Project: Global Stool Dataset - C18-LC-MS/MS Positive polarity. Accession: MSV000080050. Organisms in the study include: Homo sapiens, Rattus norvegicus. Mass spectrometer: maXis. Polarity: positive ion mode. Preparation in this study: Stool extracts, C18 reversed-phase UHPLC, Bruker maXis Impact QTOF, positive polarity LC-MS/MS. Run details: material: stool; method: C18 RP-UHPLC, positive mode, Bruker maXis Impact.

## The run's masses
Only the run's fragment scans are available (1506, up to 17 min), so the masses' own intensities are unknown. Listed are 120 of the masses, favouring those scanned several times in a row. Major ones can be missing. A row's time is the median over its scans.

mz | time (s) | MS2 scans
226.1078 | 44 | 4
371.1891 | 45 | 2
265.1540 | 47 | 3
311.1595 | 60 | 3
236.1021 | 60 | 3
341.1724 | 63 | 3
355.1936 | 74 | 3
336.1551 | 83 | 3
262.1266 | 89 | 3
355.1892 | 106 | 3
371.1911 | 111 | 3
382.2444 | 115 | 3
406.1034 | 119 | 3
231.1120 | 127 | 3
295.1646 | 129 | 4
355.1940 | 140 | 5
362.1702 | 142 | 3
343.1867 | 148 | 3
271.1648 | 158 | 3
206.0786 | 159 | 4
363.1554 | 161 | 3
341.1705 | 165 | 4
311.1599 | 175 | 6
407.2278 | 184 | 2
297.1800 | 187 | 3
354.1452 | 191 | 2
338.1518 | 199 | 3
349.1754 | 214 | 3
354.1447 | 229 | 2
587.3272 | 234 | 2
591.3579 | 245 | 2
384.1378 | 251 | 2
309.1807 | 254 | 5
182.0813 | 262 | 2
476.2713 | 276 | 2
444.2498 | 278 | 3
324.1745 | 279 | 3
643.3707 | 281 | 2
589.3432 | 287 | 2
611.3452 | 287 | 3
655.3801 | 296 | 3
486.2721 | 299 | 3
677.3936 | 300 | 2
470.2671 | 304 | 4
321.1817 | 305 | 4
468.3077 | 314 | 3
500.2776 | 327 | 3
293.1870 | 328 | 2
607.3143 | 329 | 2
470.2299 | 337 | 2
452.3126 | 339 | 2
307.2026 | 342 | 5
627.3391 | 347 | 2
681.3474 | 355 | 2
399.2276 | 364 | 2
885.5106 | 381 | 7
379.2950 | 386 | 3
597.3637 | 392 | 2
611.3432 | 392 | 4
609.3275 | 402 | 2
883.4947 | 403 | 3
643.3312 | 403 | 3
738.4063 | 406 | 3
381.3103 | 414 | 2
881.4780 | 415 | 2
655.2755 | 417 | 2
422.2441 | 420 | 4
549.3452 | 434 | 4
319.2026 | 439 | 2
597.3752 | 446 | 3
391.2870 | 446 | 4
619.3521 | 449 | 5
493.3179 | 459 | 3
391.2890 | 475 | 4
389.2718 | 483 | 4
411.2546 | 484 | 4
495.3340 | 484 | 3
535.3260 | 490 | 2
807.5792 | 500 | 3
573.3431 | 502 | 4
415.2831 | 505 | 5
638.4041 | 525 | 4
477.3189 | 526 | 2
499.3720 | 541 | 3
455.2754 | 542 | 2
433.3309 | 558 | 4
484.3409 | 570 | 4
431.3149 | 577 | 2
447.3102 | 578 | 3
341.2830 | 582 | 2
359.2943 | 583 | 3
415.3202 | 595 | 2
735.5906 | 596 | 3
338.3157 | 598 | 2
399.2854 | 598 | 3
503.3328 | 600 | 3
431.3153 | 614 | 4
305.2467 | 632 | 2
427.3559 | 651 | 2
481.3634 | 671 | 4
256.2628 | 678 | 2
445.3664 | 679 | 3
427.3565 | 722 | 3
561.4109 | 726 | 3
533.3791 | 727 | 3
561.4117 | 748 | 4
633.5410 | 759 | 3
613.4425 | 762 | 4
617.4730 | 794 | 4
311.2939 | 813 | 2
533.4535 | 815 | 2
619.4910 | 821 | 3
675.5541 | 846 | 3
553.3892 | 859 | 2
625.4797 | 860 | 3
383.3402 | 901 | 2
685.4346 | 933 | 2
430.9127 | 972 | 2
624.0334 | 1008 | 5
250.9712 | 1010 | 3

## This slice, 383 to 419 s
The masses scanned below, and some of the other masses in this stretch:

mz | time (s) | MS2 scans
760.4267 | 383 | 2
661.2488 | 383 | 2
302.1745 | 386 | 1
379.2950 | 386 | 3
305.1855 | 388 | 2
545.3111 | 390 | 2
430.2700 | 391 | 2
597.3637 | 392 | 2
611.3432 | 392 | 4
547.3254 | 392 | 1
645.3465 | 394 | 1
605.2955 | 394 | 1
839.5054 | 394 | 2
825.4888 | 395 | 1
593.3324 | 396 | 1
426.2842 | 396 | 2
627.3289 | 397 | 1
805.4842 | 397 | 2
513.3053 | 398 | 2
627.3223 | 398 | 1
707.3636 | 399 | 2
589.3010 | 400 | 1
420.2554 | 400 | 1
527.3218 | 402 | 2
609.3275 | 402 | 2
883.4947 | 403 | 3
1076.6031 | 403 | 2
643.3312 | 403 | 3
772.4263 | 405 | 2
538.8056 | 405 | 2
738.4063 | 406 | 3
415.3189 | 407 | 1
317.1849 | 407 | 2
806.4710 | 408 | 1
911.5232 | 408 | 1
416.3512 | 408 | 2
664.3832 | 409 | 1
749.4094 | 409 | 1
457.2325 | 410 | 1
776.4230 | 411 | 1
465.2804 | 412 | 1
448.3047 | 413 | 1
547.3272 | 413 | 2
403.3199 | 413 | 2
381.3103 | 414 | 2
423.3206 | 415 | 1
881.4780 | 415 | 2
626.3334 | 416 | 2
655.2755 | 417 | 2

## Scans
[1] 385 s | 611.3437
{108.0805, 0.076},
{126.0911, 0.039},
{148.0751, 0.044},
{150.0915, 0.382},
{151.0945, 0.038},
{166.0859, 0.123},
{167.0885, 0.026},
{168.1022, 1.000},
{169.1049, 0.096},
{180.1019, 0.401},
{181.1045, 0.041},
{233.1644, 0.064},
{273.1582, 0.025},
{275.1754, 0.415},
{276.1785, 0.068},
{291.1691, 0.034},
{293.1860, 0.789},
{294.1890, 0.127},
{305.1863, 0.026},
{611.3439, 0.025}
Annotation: Ion formula probably C33H47N4O7+. Likely class: Tetrapyrroles and derivatives. This scan alone may not settle the call.
Peak assignments:
- 108.0805: C7H10N+
- 148.0751: C9H10NO+
- 150.0915: C9H12NO+
- 166.0859: C9H12NO2+
- 168.1022: C9H14NO2+
- 233.1644: C14H21N2O+
- 275.1754: C16H23N2O2+
- 293.1860: C16H25N2O3+
- 611.3439: C33H47N4O7+ precursor

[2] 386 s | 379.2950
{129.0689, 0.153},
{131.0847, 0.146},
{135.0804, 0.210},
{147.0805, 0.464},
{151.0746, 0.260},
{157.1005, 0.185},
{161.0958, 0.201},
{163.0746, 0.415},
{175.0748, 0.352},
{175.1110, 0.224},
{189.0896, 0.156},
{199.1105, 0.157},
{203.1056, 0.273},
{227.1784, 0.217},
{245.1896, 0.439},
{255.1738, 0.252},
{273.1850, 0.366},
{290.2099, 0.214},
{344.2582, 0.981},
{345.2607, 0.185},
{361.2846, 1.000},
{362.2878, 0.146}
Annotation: C22H39N2O3+; most likely C22H38N2O3 as [M+H]+. No structure assigned.
Peak assignments:
- 129.0689: C10H9+
- 131.0847: C10H11+
- 135.0804: C9H11O+
- 147.0805: C10H11O+
- 151.0746: C9H11O2+
- 157.1005: C12H13+
- 161.0958: C11H13O+
- 163.0746: C10H11O2+
- 175.0748: C11H11O2+
- 175.1110: C12H15O+
- 189.0896: C12H13O2+
- 199.1105: C14H15O+
- 203.1056: C13H15O2+
- 245.1896: C17H25O+ (loss of C5H14N2O2)
- 290.2099: C18H28NO2+ (loss of C4H11NO)
- 344.2582: C22H34NO2+ (loss of H2O + NH3)
- 361.2846: C22H37N2O2+ (loss of H2O)

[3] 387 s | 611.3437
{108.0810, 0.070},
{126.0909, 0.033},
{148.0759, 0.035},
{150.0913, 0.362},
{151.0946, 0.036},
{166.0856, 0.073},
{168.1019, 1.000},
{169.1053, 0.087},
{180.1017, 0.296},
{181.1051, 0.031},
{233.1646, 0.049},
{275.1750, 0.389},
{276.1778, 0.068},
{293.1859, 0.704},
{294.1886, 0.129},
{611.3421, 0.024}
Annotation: Ion formula probably C33H47N4O7+. Likely class: Tetrapyrroles and derivatives.
Peak assignments:
- 108.0810: C7H10N+
- 150.0913: C9H12NO+
- 166.0856: C9H12NO2+
- 168.1019: C9H14NO2+
- 233.1646: C14H21N2O+
- 275.1750: C16H23N2O2+
- 293.1859: C16H25N2O3+
- 611.3421: C33H47N4O7+ precursor

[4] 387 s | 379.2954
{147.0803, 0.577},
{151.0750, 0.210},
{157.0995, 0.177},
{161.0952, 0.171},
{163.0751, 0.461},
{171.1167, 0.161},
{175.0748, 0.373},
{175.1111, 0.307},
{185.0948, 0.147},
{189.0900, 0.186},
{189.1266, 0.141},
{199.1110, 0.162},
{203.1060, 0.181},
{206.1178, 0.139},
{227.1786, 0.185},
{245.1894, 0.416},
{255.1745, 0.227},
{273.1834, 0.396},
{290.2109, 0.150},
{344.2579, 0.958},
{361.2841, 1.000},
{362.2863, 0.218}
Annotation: Ion formula probably C22H39N2O3+.
Peak assignments:
- 147.0803: C10H11O+
- 151.0750: C9H11O2+
- 157.0995: C12H13+
- 161.0952: C11H13O+
- 163.0751: C10H11O2+
- 171.1167: C13H15+
- 175.0748: C11H11O2+
- 175.1111: C12H15O+
- 185.0948: C13H13O+
- 189.0900: C12H13O2+
- 189.1266: C13H17O+ (loss of C9H22N2O2)
- 199.1110: C14H15O+
- 203.1060: C13H15O2+
- 206.1178: C12H16NO2+ (loss of C10H23NO)
- 245.1894: C17H25O+ (loss of C5H14N2O2)
- 290.2109: C18H28NO2+ (loss of C4H11NO)
- 344.2579: C22H34NO2+ (loss of H2O + NH3)
- 361.2841: C22H37N2O2+ (loss of H2O)

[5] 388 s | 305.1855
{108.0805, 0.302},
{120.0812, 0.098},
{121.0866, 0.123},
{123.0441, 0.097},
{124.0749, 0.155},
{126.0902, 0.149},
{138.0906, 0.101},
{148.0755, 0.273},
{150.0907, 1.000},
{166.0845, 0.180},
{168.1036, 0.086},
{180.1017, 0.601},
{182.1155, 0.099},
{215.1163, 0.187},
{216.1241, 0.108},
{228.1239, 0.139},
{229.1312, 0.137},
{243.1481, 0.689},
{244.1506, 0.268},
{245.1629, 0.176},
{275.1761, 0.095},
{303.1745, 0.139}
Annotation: Ion formula probably C17H25N2O3+.
Peak assignments:
- 108.0805: C7H10N+ (loss of C10H15NO3)
- 120.0812: C8H10N+ (loss of C9H15NO3)
- 121.0866: C5H13O3+ (loss of C12H12N2)
- 123.0441: C7H7O2+ (loss of C10H18N2O)
- 124.0749: C7H10NO+ (loss of C10H15NO2)
- 126.0902: C7H12NO+ (loss of C10H13NO2)
- 138.0906: C8H12NO+ (loss of C9H13NO2)
- 148.0755: C9H10NO+ (loss of C8H15NO2)
- 150.0907: C9H12NO+ (loss of C8H13NO2)
- 166.0845: C9H12NO2+ (loss of C8H13NO)
- 182.1155: C10H16NO2+ (loss of C7H9NO)
- 215.1163: C13H15N2O+ (loss of C4H10O2)
- 229.1312: C14H17N2O+ (loss of C3H8O2)
- 243.1481: C15H19N2O+ (loss of C2H6O2)
- 245.1629: C15H21N2O+ (loss of C2H4O2)
- 275.1761: C16H23N2O2+ (loss of CH2O)

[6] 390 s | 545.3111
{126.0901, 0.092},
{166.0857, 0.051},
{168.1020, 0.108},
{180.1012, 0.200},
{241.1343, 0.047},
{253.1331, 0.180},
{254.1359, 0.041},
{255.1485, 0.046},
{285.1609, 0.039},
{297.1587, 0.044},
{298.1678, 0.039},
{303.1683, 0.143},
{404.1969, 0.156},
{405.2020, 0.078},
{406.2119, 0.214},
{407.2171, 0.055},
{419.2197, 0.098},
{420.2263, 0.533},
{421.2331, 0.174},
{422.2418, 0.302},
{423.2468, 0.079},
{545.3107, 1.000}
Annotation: No annotation.

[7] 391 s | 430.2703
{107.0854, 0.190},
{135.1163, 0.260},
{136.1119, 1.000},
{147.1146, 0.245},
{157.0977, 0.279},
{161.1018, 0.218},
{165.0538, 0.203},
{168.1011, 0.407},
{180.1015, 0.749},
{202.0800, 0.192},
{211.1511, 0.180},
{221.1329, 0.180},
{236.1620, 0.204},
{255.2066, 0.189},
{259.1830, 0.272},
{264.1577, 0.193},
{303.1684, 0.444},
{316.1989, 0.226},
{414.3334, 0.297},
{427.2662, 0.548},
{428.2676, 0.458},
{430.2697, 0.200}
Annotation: Fragments with one fitting formula: 136.1119 C9H14N+, 107.0854 C8H11+.

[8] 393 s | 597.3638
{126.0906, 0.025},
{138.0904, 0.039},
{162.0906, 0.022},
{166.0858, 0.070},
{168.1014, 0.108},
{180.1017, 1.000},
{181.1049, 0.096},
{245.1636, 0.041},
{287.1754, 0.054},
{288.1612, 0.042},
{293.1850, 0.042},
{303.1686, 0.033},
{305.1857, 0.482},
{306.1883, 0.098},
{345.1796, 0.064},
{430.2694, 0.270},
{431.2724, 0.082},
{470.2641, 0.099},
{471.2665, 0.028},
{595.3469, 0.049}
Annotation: Tentatively Stercobilinogen, CCC1C(=O)NC(Cc2[nH]c(Cc3[nH]c(CC4NC(=O)C(C)C4CC)c(C)c3CCC(=O)O)c(CCC(=O)O)c2C)C1C (C33H48N4O6, [M+H]+). Likely class: Tetrapyrroles and derivatives.
Peak assignments:
- 166.0858: C9H12NO2+
- 168.1014: C9H14NO2+
- 245.1636: C15H21N2O+
- 287.1754: C17H23N2O2+
- 293.1850: C16H25N2O3+
- 305.1857: C17H25N2O3+
Ranked candidates for C33H48N4O6 [M+H]+:
- Stercobilinogen, CCC1C(=O)NC(Cc2[nH]c(Cc3[nH]c(CC4NC(=O)C(C)C4CC)c(C)c3CCC(=O)O)c(CCC(=O)O)c2C)C1C: 59%
- not listed: 41%

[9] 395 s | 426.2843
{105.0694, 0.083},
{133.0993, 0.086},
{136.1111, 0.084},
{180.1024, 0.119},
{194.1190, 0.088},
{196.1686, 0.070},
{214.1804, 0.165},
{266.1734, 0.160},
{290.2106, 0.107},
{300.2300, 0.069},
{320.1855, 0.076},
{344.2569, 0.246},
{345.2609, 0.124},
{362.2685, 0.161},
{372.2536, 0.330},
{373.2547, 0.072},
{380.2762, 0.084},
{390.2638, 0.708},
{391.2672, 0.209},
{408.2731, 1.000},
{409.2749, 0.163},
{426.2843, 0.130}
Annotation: C23H40NO6+; most likely C23H39NO6 as [M+H]+. No structure assigned.
Peak assignments:
- 105.0694: C8H9+
- 136.1111: C9H14N+
- 194.1190: C11H16NO2+
- 196.1686: C12H22NO+
- 214.1804: C12H24NO2+
- 266.1734: C15H24NO3+ (loss of C8H16O3)
- 290.2106: C18H28NO2+ (loss of C5H12O4)
- 300.2300: C20H30NO+
- 344.2569: C22H34NO2+
- 345.2609: C19H37O5+ (loss of C4H3NO)
- 362.2685: C22H36NO3+ (loss of CH2O2 + H2O)
- 372.2536: C23H34NO3+ (loss of 3 H2O)
- 380.2762: C22H38NO4+ (loss of CH2O2)
- 390.2638: C23H36NO4+ (loss of 2 H2O)
- 408.2731: C23H38NO5+ (loss of H2O)
- 426.2843: C23H40NO6+ precursor

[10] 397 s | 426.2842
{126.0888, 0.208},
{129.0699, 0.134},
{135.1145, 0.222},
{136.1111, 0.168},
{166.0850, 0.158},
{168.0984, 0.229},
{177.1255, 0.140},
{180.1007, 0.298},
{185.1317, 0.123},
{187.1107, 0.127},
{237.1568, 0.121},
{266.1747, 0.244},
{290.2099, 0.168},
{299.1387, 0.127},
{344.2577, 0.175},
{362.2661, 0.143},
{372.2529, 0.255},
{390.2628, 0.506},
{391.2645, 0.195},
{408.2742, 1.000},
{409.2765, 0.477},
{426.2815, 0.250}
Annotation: Ion formula probably C23H40NO6+.
Peak assignments:
- 129.0699: C10H9+
- 136.1111: C9H14N+
- 166.0850: C9H12NO2+
- 177.1255: C12H17O+
- 185.1317: C14H17+
- 187.1107: C13H15O+
- 266.1747: C15H24NO3+ (loss of C8H16O3)
- 290.2099: C18H28NO2+ (loss of C5H12O4)
- 344.2577: C22H34NO2+
- 372.2529: C23H34NO3+ (loss of 3 H2O)
- 390.2628: C23H36NO4+ (loss of 2 H2O)
- 408.2742: C23H38NO5+ (loss of H2O)
- 426.2815: C23H40NO6+ precursor

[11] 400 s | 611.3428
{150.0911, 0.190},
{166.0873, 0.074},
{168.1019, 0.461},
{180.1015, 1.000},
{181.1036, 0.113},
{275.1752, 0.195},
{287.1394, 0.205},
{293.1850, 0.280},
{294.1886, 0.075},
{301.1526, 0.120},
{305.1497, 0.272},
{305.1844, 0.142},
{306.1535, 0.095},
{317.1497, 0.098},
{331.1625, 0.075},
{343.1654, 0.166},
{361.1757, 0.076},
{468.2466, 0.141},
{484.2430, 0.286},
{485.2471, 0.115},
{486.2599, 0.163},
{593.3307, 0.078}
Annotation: C33H47N4O7+; most likely C33H46N4O7 as [M+H]+. No structure assigned. Likely class: Tetrapyrroles and derivatives.
Peak assignments:
- 150.0911: C9H12NO+
- 166.0873: C9H12NO2+
- 168.1019: C9H14NO2+
- 275.1752: C16H23N2O2+
- 287.1394: C16H19N2O3+
- 293.1850: C16H25N2O3+
- 305.1497: C16H21N2O4+
- 305.1844: C17H25N2O3+
- 317.1497: C17H21N2O4+
- 343.1654: C19H23N2O4+
- 361.1757: C19H25N2O5+
- 468.2466: C26H34N3O5+ (loss of C7H13NO2)
- 593.3307: C33H45N4O6+ (loss of H2O)

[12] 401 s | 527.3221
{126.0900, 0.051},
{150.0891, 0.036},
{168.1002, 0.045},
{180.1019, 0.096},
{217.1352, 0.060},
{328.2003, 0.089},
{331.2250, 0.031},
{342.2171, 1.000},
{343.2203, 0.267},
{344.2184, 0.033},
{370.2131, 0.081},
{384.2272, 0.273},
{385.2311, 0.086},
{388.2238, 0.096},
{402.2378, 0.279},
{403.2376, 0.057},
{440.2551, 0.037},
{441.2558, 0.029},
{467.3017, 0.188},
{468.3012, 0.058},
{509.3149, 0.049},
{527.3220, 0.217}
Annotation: C29H43N4O5+; most likely C29H42N4O5 as [M+H]+. No structure assigned.
Peak assignments:
- 217.1352: C13H17N2O+
- 328.2003: C19H26N3O2+ (loss of C10H17NO3)
- 342.2171: C20H28N3O2+ (loss of C9H15NO3)
- 384.2272: C22H30N3O3+ (loss of C7H13NO2)
- 402.2378: C22H32N3O4+ (loss of C7H11NO)
- 403.2376: C26H31N2O2+
- 467.3017: C27H39N4O3+ (loss of C2H4O2)
- 509.3149: C29H41N4O4+ (loss of H2O)
- 527.3220: C29H43N4O5+ precursor

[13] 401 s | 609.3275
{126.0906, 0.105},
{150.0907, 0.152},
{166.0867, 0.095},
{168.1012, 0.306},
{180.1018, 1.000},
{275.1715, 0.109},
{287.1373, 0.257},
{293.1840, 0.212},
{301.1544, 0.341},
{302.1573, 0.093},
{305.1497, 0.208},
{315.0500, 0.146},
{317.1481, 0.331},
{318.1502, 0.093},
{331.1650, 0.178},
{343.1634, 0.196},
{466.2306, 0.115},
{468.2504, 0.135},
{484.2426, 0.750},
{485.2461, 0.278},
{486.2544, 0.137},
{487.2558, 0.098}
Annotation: C33H45N4O7+; most likely C33H44N4O7 as [M+H]+. No structure assigned. Likely class: Tetrapyrroles and derivatives.
Peak assignments:
- 126.0906: C7H12NO+
- 150.0907: C9H12NO+
- 166.0867: C9H12NO2+
- 168.1012: C9H14NO2+
- 275.1715: C11H23N4O4+
- 301.1544: C17H21N2O3+
- 305.1497: C16H21N2O4+
- 331.1650: C18H23N2O4+
- 466.2306: C26H32N3O5+ (loss of C7H13NO2)
- 484.2426: C26H34N3O6+ (loss of C7H11NO)
Ranked candidates for C33H44N4O7 [M+H]+:
- CCC1=C(C)C(Cc2[nH]c(Cc3[nH]c(CC4NC(=O)C(C)=C4CCO)c(C)c3CCC(=O)O)c(CCC(=O)O)c2C)NC1=O: 13%
- not listed: 87%

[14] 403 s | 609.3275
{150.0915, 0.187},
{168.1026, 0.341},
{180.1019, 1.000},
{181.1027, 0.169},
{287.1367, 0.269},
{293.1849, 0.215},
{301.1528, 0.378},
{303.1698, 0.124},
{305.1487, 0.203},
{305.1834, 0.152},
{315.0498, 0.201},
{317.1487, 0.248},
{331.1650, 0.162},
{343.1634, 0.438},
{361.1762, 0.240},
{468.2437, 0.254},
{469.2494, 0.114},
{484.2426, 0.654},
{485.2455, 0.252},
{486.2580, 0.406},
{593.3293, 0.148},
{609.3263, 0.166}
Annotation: C33H45N4O7+; most likely C33H44N4O7 as [M+H]+. No structure assigned. Likely class: Tetrapyrroles and derivatives. This scan alone may not settle the call.
Peak assignments:
- 150.0915: C9H12NO+
- 168.1026: C9H14NO2+
- 293.1849: C16H25N2O3+
- 303.1698: C17H23N2O3+
- 305.1487: C16H21N2O4+
- 317.1487: C17H21N2O4+
- 331.1650: C18H23N2O4+
- 484.2426: C26H34N3O6+ (loss of C7H11NO)
- 486.2580: C26H36N3O6+ (loss of C7H9NO)
- 609.3263: C33H45N4O7+ precursor
Ranked candidates for C33H44N4O7 [M+H]+:
- CCC1=C(C)C(Cc2[nH]c(Cc3[nH]c(CC4NC(=O)C(C)=C4CCO)c(C)c3CCC(=O)O)c(CCC(=O)O)c2C)NC1=O: 11%
- not listed: 89%

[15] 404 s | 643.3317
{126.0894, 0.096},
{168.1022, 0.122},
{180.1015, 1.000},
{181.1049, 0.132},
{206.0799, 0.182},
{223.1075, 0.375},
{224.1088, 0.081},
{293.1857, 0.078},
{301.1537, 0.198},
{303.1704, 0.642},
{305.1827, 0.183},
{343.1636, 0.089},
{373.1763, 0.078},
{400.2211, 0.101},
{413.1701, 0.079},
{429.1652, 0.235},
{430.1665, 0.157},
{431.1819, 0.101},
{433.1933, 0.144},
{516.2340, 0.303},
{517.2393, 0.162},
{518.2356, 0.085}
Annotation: Ion formula probably C28H47N6O11+. This spectrum alone may not be enough to confirm it.
Peak assignments:
- 168.1022: C9H14NO2+
- 206.0799: C11H12NO3+
- 223.1075: C11H15N2O3+
- 293.1857: C16H25N2O3+
- 301.1537: C17H21N2O3+
- 303.1704: C17H23N2O3+
- 430.1665: C19H28NO10+
- 517.2393: C23H37N2O11+ (loss of C5H10N4)

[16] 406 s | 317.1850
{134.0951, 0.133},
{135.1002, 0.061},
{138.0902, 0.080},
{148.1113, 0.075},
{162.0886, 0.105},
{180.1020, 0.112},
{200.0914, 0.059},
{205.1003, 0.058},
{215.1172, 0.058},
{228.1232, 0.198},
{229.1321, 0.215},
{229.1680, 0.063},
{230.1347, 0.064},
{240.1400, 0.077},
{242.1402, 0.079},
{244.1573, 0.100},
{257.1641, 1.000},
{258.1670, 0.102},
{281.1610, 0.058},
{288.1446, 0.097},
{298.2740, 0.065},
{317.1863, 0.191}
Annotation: C18H25N2O3+; most likely C18H24N2O3 as [M+H]+. No structure assigned.
Peak assignments:
- 134.0951: C9H12N+ (loss of C9H13NO3)
- 138.0902: C8H12NO+ (loss of C10H13NO2)
- 148.1113: C10H14N+ (loss of C8H11NO3)
- 205.1003: C16H13+
- 215.1172: C13H15N2O+ (loss of C5H10O2)
- 229.1321: C14H17N2O+ (loss of C4H8O2)
- 229.1680: C15H21N2+ (loss of C3H4O3)
- 240.1400: C16H18NO+ (loss of C2H7NO2)
- 257.1641: C16H21N2O+ (loss of C2H4O2)
- 317.1863: C18H25N2O3+ precursor

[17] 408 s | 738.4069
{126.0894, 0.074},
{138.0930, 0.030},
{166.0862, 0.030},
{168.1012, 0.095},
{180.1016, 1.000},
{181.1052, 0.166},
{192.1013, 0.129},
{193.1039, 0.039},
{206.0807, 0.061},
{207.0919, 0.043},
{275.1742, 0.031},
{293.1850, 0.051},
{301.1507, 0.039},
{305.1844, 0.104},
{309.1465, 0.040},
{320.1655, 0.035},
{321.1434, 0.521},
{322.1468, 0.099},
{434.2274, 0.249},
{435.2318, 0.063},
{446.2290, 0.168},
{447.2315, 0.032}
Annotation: Ion formula probably C39H56N5O9+.
Peak assignments:
- 168.1012: C9H14NO2+
- 192.1013: C11H14NO2+
- 206.0807: C11H12NO3+
- 207.0919: C14H11N2+
- 293.1850: C16H25N2O3+
- 321.1434: C16H21N2O5+

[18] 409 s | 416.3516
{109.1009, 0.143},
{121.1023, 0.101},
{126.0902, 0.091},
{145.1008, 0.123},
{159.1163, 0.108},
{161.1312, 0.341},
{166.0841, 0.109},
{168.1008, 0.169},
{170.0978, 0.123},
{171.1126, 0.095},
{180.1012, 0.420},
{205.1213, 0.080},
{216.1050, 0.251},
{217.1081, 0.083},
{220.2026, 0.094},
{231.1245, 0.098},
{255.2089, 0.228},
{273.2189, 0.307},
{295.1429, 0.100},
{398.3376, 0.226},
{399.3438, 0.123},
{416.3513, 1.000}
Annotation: Tentatively Tomatidine, CC1CCC2(NC1)OC1CC3C4CCC5CC(O)CCC5(C)C4CCC3(C)C1C2C (C27H45NO2, [M+H]+). Likely class: Steroids and steroid derivatives.
Peak assignments:
- 109.1009: C8H13+
- 121.1023: C9H13+
- 126.0902: C7H12NO+
- 145.1008: C11H13+
- 159.1163: C12H15+
- 161.1312: C12H17+
- 168.1008: C9H14NO2+
- 205.1213: C13H17O2+
- 255.2089: C19H27+ (loss of C8H19NO2)
- 273.2189: C19H29O+ (loss of C8H17NO)
- 398.3376: C27H44NO+ (loss of H2O)
- 416.3513: C27H46NO2+ precursor
Ranked candidates for C27H45NO2 [M+H]+:
- Tomatidine, CC1CCC2(NC1)OC1CC3C4CCC5CC(O)CCC5(C)C4CCC3(C)C1C2C: 56%
- Teinemine, CC1CCC(C(C)C2C(O)CC3C4CC=C5CC(O)CCC5(C)C4CCC32C)NC1: 7%
- not listed: 37%

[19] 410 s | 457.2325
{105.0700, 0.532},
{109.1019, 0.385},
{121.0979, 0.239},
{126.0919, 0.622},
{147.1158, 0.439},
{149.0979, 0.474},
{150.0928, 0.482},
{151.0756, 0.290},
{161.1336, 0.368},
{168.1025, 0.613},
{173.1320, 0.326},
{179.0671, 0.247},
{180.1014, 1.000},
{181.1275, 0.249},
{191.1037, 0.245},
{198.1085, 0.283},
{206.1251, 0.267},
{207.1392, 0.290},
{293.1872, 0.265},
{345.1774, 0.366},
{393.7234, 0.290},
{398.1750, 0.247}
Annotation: Fragments with one fitting formula: 109.1019 C8H13+, 105.0700 C8H9+.

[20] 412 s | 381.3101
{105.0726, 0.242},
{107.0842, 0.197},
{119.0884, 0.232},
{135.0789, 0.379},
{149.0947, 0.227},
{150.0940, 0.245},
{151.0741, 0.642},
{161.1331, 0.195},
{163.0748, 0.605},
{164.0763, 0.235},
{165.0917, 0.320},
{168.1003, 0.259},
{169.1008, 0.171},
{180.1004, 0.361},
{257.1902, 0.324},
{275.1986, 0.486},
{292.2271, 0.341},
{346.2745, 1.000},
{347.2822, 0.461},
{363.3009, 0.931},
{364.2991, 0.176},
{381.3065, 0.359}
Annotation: Ion formula probably C22H41N2O3+.
Peak assignments:
- 107.0842: C8H11+
- 135.0789: C9H11O+
- 149.0947: C10H13O+
- 151.0741: C9H11O2+
- 161.1331: C12H17+
- 163.0748: C10H11O2+
- 165.0917: C10H13O2+
- 168.1003: C9H14NO2+
- 169.1008: C13H13+
- 292.2271: C18H30NO2+ (loss of C4H11NO)
- 346.2745: C22H36NO2+ (loss of H2O + NH3)
- 363.3009: C22H39N2O2+ (loss of H2O)
- 381.3065: C22H41N2O3+ precursor

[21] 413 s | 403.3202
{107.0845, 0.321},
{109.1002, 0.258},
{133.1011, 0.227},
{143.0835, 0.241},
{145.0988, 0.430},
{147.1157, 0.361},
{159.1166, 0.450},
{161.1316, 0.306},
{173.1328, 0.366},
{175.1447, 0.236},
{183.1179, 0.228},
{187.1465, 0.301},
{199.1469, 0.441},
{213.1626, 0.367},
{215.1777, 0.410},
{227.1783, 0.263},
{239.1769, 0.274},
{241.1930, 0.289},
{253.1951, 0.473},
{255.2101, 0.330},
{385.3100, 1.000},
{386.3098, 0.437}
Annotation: Ion formula C26H43O3+; adduct and structure open. Likely class: Steroids and steroid derivatives.
Peak assignments:
- 107.0845: C8H11+
- 109.1002: C8H13+
- 133.1011: C10H13+
- 147.1157: C11H15+
- 159.1166: C12H15+
- 161.1316: C12H17+
- 173.1328: C13H17+
- 183.1179: C14H15+
- 187.1465: C14H19+
- 199.1469: C15H19+
- 213.1626: C16H21+ (loss of C10H22O3)
- 215.1777: C16H23+ (loss of C10H20O3)
- 227.1783: C17H23+ (loss of C9H20O3)
- 241.1930: C18H25+ (loss of C8H18O3)
- 255.2101: C19H27+ (loss of C7H16O3)
- 385.3100: C26H41O2+ (loss of H2O)

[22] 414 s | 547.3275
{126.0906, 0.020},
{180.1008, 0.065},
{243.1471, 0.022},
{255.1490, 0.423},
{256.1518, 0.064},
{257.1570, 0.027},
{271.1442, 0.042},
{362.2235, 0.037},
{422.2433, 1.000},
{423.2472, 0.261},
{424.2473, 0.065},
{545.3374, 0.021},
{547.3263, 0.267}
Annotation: C32H43N4O4+; most likely C32H42N4O4 as [M+H]+. No structure assigned. Likely class: Tetrapyrroles and derivatives.
Peak assignments:
- 255.1490: C16H19N2O+
- 271.1442: C16H19N2O2+
- 547.3263: C32H43N4O4+ precursor

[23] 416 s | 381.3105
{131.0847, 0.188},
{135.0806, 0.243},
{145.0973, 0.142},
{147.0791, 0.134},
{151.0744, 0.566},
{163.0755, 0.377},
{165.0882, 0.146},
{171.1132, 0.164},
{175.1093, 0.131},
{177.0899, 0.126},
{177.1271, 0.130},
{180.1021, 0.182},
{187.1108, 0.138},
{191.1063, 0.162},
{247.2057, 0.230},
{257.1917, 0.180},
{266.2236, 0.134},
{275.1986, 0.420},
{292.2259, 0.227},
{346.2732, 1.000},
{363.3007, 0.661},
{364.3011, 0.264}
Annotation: Ion formula probably C22H41N2O3+.
Peak assignments:
- 131.0847: C10H11+
- 135.0806: C9H11O+
- 145.0973: C6H13N2O2+
- 147.0791: C10H11O+
- 151.0744: C9H11O2+
- 163.0755: C10H11O2+
- 171.1132: C8H15N2O2+
- 177.0899: C11H13O2+
- 177.1271: C12H17O+
- 187.1108: C13H15O+
- 191.1063: C12H15O2+
- 247.2057: C17H27O+ (loss of C5H14N2O2)
- 292.2259: C18H30NO2+ (loss of C4H11NO)
- 346.2732: C22H36NO2+ (loss of H2O + NH3)
- 363.3007: C22H39N2O2+ (loss of H2O)

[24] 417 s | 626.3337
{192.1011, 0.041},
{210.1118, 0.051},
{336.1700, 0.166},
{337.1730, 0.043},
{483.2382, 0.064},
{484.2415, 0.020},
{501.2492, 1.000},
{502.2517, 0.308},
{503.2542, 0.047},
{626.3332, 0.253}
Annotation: Tentative formulas, best first: C35H48NO9+ 0.15.

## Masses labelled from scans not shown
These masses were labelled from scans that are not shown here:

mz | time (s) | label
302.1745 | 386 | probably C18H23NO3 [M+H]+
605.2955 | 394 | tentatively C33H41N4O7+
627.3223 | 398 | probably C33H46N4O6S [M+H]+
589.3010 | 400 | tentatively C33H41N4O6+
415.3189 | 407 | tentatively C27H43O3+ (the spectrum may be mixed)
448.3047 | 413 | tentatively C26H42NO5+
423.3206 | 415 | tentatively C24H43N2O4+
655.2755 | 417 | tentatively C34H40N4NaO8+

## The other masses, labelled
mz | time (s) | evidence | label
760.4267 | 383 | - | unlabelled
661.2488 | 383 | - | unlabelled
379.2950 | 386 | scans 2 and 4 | probably C22H38N2O3 [M+H]+
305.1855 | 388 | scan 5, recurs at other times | tentatively C17H25N2O3+ (perhaps background, or a peak's tail)
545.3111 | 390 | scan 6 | unlabelled
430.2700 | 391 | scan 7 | unlabelled
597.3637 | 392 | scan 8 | tentatively Stercobilinogen, C33H48N4O6 [M+H]+
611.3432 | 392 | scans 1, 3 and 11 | probably C33H46N4O7 [M+H]+
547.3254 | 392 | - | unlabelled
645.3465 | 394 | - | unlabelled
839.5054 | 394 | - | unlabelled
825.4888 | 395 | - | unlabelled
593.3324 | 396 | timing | probably [M+H-H2O]+ of the molecule that gives 611.3432 (C33H46N4O7)
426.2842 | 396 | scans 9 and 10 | probably C23H39NO6 [M+H]+
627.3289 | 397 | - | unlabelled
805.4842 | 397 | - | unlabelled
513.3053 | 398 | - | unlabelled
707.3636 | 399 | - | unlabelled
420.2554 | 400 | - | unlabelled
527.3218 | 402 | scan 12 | probably C29H42N4O5 [M+H]+
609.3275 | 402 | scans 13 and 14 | probably C33H44N4O7 [M+H]+
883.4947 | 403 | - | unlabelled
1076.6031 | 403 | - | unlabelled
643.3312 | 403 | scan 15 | tentatively C28H47N6O11+
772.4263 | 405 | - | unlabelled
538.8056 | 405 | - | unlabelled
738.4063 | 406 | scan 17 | tentatively C39H56N5O9+
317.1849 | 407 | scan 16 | probably C18H24N2O3 [M+H]+
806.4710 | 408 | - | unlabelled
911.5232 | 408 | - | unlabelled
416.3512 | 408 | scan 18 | tentatively Tomatidine, C27H45NO2 [M+H]+
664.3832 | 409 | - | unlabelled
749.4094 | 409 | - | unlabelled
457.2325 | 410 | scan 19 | unlabelled
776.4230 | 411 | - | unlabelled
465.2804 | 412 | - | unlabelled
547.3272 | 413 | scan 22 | probably C32H42N4O4 [M+H]+
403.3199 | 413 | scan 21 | C26H43O3+
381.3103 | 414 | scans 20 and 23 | tentatively C22H41N2O3+
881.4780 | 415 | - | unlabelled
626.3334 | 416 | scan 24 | unlabelled

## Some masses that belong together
- At 392 s, 2 masses probably come from one molecule, C33H46N4O7: 611.3432 [M+H]+ and 593.3324 [M+H-H2O]+.